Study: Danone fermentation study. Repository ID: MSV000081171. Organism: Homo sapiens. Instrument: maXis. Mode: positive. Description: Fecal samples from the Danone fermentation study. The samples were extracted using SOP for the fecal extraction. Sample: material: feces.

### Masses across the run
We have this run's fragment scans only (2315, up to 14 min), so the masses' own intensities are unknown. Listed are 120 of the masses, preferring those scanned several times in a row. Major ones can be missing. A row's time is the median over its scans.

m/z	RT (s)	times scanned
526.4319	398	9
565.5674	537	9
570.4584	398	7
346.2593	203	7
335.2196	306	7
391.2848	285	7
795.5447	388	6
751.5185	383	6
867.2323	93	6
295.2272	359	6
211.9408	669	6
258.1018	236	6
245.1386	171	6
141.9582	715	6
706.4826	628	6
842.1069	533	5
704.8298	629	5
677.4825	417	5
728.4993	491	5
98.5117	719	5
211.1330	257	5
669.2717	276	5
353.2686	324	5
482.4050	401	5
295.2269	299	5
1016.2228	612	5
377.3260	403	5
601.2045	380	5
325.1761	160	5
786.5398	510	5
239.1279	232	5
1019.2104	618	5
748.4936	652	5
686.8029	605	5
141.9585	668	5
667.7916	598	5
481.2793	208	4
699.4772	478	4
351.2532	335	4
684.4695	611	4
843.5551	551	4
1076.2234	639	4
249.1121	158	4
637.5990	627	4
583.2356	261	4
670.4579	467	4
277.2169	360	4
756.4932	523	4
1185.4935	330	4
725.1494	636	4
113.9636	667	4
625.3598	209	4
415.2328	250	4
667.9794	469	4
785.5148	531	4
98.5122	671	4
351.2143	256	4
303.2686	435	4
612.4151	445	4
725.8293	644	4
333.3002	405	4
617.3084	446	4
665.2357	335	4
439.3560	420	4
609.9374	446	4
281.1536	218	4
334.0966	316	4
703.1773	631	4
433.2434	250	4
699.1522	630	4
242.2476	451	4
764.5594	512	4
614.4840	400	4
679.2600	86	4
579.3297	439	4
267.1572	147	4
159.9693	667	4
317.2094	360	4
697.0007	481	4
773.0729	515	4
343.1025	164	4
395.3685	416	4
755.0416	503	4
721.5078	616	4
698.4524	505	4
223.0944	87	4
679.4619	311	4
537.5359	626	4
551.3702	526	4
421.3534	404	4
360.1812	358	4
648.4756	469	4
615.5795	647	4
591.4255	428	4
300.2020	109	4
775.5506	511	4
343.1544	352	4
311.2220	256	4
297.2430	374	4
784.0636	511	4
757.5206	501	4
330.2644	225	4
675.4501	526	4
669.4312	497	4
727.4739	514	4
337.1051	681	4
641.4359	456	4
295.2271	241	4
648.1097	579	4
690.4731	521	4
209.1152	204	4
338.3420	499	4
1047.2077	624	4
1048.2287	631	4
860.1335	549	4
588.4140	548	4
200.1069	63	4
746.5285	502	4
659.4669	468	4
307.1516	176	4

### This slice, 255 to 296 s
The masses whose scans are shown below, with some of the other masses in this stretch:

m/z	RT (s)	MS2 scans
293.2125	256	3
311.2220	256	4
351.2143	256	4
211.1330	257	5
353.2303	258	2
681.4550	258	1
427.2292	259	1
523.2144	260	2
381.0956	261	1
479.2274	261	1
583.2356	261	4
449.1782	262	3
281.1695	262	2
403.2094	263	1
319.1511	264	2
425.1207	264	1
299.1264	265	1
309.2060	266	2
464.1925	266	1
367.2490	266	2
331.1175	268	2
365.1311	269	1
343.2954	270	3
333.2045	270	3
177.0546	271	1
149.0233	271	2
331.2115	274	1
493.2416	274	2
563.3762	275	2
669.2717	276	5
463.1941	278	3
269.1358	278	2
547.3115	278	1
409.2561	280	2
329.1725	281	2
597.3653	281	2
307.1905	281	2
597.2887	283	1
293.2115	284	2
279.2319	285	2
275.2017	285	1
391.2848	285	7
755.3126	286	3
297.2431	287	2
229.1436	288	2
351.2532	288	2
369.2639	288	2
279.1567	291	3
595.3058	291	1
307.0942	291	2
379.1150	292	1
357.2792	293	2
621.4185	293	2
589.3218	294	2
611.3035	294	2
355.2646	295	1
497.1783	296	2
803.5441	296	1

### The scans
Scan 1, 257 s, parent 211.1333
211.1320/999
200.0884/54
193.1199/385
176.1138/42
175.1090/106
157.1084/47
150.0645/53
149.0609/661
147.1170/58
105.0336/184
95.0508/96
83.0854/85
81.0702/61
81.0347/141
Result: Composition C12H19O3+; not identified further. A better scan would help confirm this.

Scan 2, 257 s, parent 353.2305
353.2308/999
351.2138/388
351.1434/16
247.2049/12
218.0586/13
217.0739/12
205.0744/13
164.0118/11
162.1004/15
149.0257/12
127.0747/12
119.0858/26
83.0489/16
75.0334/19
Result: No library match. No formula scored well. Low-mass fragments fit 119.0858 C9H11+.

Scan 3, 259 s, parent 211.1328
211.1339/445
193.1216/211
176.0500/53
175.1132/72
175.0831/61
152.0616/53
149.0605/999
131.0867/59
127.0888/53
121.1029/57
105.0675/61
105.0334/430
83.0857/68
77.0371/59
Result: Ion C12H19O3+, likely [M+H]+ of C12H18O3; structure open. A better scan would help confirm this.
Annotated peaks: m/z 211.1339 precursor | m/z 193.1216 C12H17O2+ | m/z 149.0605 C9H9O2+ | m/z 105.0334 C7H5O+ | m/z 83.0857 C6H11+

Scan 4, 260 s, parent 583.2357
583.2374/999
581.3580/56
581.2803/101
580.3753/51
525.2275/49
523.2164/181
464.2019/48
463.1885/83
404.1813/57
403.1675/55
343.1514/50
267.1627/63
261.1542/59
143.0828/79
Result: Best ion formula, uncertain: C26H40NaO13+. A better scan would help confirm this.

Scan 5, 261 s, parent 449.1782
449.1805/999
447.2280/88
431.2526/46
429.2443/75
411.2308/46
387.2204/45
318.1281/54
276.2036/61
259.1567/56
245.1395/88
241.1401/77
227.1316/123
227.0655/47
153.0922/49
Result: Best ion formula, uncertain: C21H30NaO9+. A better scan would help confirm this.

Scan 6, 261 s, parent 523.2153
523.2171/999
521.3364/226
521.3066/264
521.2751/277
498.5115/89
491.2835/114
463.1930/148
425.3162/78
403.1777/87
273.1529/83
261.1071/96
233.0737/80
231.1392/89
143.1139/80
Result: Best ion formula, uncertain: C24H36NaO11+. A better scan would help confirm this.

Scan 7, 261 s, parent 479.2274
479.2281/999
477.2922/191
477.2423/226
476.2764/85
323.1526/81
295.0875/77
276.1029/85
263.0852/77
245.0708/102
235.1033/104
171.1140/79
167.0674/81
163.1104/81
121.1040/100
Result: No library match. No formula scored well.

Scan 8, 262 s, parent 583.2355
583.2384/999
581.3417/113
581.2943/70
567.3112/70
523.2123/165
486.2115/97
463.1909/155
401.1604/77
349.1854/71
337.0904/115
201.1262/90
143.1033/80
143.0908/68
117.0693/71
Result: Best ion formula, uncertain: C26H40NaO13+. A better scan would help confirm this.

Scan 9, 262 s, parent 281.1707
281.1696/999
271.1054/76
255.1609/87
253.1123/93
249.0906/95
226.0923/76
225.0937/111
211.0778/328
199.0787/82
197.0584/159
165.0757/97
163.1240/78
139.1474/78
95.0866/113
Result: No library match. No formula scored well. Low-mass fragments fit 139.1474 C10H19+.

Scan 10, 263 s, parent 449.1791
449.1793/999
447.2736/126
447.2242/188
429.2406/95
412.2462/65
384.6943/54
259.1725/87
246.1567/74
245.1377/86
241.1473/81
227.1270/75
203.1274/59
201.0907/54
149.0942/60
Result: Best ion formula, uncertain: C21H30NaO9+. A better scan would help confirm this.

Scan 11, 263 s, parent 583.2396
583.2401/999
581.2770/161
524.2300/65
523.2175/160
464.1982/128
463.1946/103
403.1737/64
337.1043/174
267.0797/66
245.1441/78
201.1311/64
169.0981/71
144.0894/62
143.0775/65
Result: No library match. No formula scored well. Mass differences fit C2H4O2 to 523.2175, C6H12O6 to 403.1737.

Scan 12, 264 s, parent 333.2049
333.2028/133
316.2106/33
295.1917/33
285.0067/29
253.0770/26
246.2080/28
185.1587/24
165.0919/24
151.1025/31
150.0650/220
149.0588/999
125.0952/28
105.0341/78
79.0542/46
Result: Composition C20H29O4+; not identified further. A better scan would help confirm this.
Annotated peaks: m/z 333.2028 precursor | m/z 149.0588 C9H9O2+ | m/z 105.0341 C7H5O+ | m/z 79.0542 C6H7+

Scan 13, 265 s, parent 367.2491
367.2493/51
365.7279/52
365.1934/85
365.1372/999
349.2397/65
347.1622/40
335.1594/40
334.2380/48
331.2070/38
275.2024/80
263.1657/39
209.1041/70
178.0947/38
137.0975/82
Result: Best ion formula, uncertain: C21H35O5+. A better scan would help confirm this. Much of the strong signal is not assigned to this ion.

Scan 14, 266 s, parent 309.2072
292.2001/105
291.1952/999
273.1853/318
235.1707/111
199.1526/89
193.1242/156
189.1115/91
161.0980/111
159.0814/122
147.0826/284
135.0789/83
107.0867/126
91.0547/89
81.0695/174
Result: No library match. Ranked ion formulas (unconfirmed): C18H29O4+, score 0.87. The first would be C18H28O4 as [M+H]+. Under C18H29O4+: assigned ions: 291.1952 C18H27O3+, 273.1853 C18H25O2+, 189.1115 C9H17O4+, 91.0547 C7H7+, 81.0695 C6H9+. Mass differences fit H2O to 291.1952, 2 H2O to 273.1853.

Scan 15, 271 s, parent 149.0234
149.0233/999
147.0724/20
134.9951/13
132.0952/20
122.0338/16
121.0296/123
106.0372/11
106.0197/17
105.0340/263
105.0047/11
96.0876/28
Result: Composition C8H5O3+; not identified further. A better scan would help confirm this.
Annotated peaks: m/z 149.0233 precursor | m/z 105.0340 C7H5O+

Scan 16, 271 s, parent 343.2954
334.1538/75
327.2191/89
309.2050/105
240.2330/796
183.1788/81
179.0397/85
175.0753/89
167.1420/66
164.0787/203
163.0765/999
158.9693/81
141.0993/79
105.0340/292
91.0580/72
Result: Best ion formula, uncertain: C19H39N2O3+.

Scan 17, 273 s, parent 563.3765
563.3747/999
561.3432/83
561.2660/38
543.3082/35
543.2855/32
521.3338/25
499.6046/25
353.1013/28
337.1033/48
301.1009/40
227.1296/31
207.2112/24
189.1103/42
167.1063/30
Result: Best ion formula, uncertain: C27H56NaO10+. This ion alone may not settle the call.

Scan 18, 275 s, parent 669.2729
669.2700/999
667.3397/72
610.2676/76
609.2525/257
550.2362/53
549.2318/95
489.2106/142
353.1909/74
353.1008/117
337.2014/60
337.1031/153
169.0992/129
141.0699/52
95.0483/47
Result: Best ion formula, uncertain: C30H46NaO15+.
Annotated peaks: m/z 669.2700 precursor | m/z 609.2525 C28H42NaO13+ | m/z 550.2362 C26H39NaO11+• | m/z 489.2106 C24H34NaO9+ | m/z 353.1909 C26H25O+ | m/z 337.2014 C19H29O5+ | m/z 141.0699 C11H9+ | m/z 95.0483 C6H7O+

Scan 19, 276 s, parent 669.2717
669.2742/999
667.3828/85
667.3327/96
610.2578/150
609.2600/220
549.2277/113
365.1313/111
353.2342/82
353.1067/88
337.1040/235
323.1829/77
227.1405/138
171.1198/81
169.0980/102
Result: Best ion formula, uncertain: C30H46NaO15+. A better scan would help confirm this.

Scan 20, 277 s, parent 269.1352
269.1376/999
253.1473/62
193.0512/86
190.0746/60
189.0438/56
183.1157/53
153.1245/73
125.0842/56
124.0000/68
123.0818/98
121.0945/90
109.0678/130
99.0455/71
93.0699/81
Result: Best ion formula, uncertain: C12H22NaO5+. This ion alone may not settle the call.

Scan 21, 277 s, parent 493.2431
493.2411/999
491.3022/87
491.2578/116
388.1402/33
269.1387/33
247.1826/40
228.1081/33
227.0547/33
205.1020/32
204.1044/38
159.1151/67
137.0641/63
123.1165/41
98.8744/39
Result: Best ion formula, uncertain: C24H38NaO9+. This ion alone may not settle the call.

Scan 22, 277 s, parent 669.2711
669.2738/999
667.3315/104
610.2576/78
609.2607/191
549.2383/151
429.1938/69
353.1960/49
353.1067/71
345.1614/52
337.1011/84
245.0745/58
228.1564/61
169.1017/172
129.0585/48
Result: Best ion formula, uncertain: C30H46NaO15+. A better scan would help confirm this.

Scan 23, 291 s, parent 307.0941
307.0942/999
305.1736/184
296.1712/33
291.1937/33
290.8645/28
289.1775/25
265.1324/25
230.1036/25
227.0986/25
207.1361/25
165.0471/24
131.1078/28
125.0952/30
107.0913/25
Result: Best ion formula, uncertain: C17H16NaO4+. A better scan would help confirm this.

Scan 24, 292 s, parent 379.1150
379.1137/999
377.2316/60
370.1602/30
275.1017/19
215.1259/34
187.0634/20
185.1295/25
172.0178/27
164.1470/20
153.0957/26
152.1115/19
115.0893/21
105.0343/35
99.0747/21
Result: Best ion formula, uncertain: C20H20NaO6+. A better scan would help confirm this.

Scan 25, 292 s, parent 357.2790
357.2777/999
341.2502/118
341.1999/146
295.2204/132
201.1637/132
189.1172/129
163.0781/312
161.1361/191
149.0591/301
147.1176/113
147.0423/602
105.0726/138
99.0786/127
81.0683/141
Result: Best ion formula, uncertain: C24H37O2+. Much of the strong signal is not assigned to this ion.

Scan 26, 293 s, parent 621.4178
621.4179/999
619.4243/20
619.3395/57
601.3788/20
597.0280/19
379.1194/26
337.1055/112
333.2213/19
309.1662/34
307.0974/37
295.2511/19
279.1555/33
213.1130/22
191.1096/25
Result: Composition C30H62NaO11+; not identified further. This ion alone may not settle the call.

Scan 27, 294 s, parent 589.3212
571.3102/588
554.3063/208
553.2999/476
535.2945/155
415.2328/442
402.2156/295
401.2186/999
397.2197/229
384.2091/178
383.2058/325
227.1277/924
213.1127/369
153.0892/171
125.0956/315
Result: Best ion formula, uncertain: C29H49O12+.
Annotated peaks: m/z 571.3102 C29H47O11+ | m/z 554.3063 C29H46O10+• | m/z 553.2999 C29H45O10+ | m/z 415.2328 C21H35O8+ | m/z 401.2186 C20H33O8+ | m/z 397.2197 C21H33O7+ | m/z 383.2058 C20H31O7+ | m/z 227.1277 C12H19O4+ | m/z 213.1127 C11H17O4+ | m/z 125.0956 C8H13O+

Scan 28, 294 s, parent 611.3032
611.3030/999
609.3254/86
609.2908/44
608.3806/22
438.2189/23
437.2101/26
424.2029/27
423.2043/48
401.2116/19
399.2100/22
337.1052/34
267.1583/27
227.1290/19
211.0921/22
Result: Composition C29H48NaO12+; not identified further. A better scan would help confirm this.

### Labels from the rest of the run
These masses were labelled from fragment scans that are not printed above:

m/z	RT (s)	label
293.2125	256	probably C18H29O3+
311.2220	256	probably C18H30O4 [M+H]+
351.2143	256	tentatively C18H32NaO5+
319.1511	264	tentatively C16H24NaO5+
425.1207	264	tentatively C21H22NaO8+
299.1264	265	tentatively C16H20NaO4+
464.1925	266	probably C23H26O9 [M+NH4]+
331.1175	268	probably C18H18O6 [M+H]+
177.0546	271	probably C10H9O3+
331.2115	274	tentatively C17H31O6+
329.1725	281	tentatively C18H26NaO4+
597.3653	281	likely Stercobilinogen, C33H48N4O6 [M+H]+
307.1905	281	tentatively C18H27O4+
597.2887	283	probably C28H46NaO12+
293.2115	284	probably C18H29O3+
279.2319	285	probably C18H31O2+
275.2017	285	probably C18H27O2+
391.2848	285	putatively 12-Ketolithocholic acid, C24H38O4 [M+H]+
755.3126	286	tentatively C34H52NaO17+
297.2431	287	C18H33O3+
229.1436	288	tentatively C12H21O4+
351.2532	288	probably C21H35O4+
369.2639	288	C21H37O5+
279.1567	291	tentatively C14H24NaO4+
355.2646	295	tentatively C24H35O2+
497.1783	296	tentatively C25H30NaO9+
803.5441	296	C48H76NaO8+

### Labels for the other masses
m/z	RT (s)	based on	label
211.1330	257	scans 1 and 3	probably C12H18O3 [M+H]+
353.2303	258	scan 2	unlabelled
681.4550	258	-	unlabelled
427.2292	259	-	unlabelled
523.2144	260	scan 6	tentatively C24H36NaO11+
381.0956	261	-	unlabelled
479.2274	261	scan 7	unlabelled
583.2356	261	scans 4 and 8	tentatively C26H40NaO13+
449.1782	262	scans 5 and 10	tentatively C21H30NaO9+
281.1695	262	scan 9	unlabelled
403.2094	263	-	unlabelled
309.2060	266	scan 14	unlabelled
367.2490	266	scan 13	tentatively C21H35O5+ (the spectrum may be mixed)
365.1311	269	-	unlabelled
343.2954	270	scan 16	tentatively C19H39N2O3+
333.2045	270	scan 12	probably C20H29O4+
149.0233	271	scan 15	probably C8H5O3+
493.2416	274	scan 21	tentatively C24H38NaO9+
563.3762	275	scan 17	tentatively C27H56NaO10+
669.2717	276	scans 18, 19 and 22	tentatively C30H46NaO15+
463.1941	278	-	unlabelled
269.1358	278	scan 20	tentatively C12H22NaO5+
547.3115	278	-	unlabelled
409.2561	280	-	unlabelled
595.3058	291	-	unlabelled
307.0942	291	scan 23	tentatively C17H16NaO4+
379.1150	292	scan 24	tentatively C20H20NaO6+
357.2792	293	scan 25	tentatively C24H37O2+ (the spectrum may be mixed)
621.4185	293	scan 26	probably C30H62NaO11+
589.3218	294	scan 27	tentatively C29H49O12+
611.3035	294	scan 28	probably C29H48NaO12+